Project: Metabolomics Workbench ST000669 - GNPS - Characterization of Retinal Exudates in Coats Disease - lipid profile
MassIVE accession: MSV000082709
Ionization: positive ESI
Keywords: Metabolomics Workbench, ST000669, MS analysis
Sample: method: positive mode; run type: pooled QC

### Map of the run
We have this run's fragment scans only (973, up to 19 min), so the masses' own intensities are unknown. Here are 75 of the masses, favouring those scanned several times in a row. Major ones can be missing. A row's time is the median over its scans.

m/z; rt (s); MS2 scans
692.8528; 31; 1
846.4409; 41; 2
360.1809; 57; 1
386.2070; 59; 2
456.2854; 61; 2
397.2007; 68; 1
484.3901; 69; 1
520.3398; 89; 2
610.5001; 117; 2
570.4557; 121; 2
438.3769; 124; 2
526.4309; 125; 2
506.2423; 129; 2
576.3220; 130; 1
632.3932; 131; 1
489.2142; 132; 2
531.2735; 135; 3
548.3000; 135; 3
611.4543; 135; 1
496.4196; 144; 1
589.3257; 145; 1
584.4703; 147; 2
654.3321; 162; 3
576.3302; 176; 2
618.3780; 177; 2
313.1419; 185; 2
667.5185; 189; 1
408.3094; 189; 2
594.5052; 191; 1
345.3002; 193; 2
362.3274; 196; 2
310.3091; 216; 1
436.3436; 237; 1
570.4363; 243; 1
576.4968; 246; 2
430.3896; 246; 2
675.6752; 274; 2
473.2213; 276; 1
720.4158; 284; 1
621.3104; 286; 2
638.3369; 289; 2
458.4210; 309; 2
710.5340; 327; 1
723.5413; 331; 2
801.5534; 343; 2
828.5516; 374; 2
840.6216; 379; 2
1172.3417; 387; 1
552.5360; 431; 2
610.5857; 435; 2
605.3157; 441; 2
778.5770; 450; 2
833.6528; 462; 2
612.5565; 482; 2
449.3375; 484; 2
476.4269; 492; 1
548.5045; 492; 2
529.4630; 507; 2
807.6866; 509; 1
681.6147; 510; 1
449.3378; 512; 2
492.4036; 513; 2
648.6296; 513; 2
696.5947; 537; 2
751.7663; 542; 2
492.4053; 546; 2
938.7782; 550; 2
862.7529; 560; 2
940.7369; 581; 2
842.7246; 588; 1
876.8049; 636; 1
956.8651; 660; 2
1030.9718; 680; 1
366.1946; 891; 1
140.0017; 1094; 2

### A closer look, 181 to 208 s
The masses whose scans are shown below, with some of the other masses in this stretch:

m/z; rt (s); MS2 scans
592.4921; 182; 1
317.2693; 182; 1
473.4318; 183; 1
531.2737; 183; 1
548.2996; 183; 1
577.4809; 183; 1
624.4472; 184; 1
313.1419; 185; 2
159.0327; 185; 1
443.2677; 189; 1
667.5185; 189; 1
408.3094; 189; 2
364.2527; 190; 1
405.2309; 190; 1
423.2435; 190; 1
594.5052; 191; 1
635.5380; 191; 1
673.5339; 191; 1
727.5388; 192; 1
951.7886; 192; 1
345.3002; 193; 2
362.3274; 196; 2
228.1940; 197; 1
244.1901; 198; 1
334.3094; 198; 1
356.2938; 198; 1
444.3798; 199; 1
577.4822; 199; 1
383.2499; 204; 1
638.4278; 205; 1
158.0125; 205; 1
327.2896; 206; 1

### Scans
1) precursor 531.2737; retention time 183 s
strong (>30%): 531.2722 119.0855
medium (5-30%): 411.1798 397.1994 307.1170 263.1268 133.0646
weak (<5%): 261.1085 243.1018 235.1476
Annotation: Ion formula probably C33H39O6+. Another ion of the same compound would help confirm this.
Peak formulas, by exact mass:
m/z 531.2722 C33H39O6+ (precursor)
m/z 411.1798 C24H27O6+
m/z 397.1994 C24H29O5+
m/z 307.1170 C16H19O6+
m/z 263.1268 C15H19O4+
m/z 235.1476 C18H19+
m/z 133.0646 C9H9O+
m/z 119.0855 C9H11+

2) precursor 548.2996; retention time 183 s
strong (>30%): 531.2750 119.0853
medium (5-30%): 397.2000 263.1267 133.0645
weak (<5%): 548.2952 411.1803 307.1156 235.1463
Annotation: Likely formula C33H38O6 ([M+NH4]+, ion C33H42NO6+).
Peak formulas, by exact mass:
m/z 548.2952 C33H42NO6+ (precursor)
m/z 531.2750 C33H39O6+ (loss of NH3)
m/z 411.1803 C24H27O6+
m/z 397.2000 C24H29O5+
m/z 263.1267 C15H19O4+
m/z 133.0645 C9H9O+
m/z 119.0853 C9H11+

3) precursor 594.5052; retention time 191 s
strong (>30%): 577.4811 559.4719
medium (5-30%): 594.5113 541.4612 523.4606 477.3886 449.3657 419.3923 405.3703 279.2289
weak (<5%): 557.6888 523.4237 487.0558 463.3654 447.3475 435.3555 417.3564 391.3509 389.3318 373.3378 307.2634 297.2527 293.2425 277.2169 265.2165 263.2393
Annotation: Likely formula C36H64O5 ([M+NH4]+, ion C36H68NO5+).
Peak formulas, by exact mass:
m/z 594.5113 C36H68NO5+ (precursor)
m/z 577.4811 C36H65O5+ (loss of NH3)
m/z 559.4719 C36H63O4+ (loss of H2O + NH3)
m/z 541.4612 C36H61O3+ (loss of 2 H2O + NH3)

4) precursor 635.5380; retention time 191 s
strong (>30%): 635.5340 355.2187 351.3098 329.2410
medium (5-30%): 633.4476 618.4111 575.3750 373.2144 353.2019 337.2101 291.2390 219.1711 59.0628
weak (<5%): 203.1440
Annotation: Ion formula probably C38H71N2O5+. Another ion of the same compound would help confirm this.

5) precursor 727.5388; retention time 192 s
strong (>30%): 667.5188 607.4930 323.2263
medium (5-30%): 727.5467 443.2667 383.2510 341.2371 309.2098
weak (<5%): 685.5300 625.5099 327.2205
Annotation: Losses from the precursor: C2H4O2 to 667.5188. Formula candidates: C40H76N2O7P+ 0.38.

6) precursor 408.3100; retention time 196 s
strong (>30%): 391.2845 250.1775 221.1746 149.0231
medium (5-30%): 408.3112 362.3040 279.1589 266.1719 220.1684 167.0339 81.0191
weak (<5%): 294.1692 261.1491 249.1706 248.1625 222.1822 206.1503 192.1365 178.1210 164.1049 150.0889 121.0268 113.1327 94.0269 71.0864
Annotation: Likely formula C24H38O4 ([M+NH4]+, ion C24H42NO4+). Likely class: Benzene and substituted derivatives.
Peak formulas, by exact mass:
m/z 408.3112 C24H42NO4+ (precursor)
m/z 391.2845 C24H39O4+ (loss of NH3)
m/z 362.3040 C23H40NO2+ (loss of CH2O2)
m/z 279.1589 C16H23O4+
m/z 221.1746 C11H25O4+
m/z 220.1684 C14H22NO+
m/z 167.0339 C8H7O4+
m/z 149.0231 C8H5O3+

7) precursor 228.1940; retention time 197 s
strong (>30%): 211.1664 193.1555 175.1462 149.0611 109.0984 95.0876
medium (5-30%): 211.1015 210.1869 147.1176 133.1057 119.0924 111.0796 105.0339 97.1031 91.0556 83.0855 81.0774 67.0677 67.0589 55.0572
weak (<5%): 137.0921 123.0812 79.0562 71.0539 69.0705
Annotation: Losses from the precursor: NH3 to 211.1664, H2O + NH3 to 193.1555. Fragments with one fitting formula: 83.0855 C6H11+.

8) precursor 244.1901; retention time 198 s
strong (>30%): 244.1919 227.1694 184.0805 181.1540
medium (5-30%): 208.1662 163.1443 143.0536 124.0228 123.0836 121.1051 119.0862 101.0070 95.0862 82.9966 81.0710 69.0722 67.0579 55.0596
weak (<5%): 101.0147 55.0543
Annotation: Fragments with one fitting formula: 95.0862 C7H11+, 55.0543 C4H7+.

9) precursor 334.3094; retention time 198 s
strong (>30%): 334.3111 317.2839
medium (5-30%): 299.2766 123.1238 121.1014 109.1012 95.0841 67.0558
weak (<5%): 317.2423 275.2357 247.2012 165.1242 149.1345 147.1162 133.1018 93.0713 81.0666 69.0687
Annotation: Ion formula C22H40NO+; adduct and structure open.

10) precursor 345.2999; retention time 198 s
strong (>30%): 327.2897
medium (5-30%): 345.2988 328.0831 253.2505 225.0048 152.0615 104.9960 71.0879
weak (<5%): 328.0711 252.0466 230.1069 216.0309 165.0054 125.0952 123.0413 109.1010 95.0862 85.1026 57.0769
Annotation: Losses from the precursor: H2O to 327.2897. Formula candidates: C20H41O4+ 0.91. If right, neutral C20H40O4, [M+H]+. Assuming C20H41O4+: fragment formulas: 327.2897 C20H39O3+, 109.1010 C8H13+, 95.0862 C7H11+.

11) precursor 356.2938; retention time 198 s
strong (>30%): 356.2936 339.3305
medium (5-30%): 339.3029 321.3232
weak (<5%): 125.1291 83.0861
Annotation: Ion formula C22H39NNaO+; adduct and structure open. Another ion of the same compound would help confirm this.

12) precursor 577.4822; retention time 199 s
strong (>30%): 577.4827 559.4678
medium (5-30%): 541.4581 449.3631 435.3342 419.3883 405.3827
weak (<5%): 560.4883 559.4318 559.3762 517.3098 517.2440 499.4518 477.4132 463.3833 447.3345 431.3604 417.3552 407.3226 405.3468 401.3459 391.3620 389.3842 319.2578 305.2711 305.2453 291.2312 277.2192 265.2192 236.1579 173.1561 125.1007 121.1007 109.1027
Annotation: Formula candidates: C31H65N2O7+ 0.39.

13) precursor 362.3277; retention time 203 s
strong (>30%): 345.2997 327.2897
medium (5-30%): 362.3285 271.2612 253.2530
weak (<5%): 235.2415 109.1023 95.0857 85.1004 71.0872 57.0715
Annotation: Probably MG 17:0, C20H40O4, as [M+NH4]+.
Peak formulas, by exact mass:
m/z 362.3285 C20H44NO4+ (precursor)
m/z 345.2997 C20H41O4+ (loss of NH3)
m/z 327.2897 C20H39O3+ (loss of H2O + NH3)
m/z 253.2530 C17H33O+

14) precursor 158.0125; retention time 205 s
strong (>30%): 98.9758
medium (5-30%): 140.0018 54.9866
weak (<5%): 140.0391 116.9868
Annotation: Reads as inorganic or metal-containing ion.

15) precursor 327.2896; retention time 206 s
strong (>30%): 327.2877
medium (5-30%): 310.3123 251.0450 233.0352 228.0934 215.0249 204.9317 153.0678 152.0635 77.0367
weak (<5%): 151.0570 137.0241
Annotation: Ion formula probably C20H39O3+. The call may need more than this one scan.

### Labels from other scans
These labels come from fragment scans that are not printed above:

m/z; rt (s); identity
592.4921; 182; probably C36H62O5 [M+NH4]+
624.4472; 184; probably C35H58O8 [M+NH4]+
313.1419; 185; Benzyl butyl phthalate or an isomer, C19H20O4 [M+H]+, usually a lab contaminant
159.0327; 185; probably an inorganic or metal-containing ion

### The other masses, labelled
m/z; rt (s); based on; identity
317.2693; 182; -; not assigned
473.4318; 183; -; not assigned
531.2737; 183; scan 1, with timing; probably [M+H]+ of the molecule that gives 548.2996 (C33H38O6)
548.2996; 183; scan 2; probably C33H38O6 [M+NH4]+
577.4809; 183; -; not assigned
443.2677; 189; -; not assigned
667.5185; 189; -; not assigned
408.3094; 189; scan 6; probably C24H38O4 [M+NH4]+
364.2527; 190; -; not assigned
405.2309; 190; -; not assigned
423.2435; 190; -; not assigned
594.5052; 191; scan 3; probably C36H64O5 [M+NH4]+
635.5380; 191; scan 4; tentatively C38H71N2O5+
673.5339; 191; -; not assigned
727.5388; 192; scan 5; not assigned
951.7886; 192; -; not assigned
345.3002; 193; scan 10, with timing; probably [M+H]+ of the molecule that gives 362.3274 (likely MG 17:0)
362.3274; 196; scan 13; likely MG 17:0, C20H40O4 [M+NH4]+
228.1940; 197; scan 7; not assigned
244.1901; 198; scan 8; not assigned
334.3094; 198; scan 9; probably C22H40NO+
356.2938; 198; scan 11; probably C22H39NNaO+
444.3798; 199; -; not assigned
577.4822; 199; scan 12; not assigned
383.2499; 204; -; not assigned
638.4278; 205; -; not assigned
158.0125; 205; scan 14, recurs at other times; probably an inorganic or metal-containing ion (perhaps background, or a peak's tail)
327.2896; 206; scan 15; tentatively C20H39O3+

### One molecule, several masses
- At 183 s, 2 masses probably come from one molecule, C33H38O6: 548.2996 [M+NH4]+ and 531.2737 [M+H]+.
- At 196 s, 2 masses probably come from one molecule, likely MG 17:0 (C20H40O4): 362.3274 [M+NH4]+ and 345.3002 [M+H]+.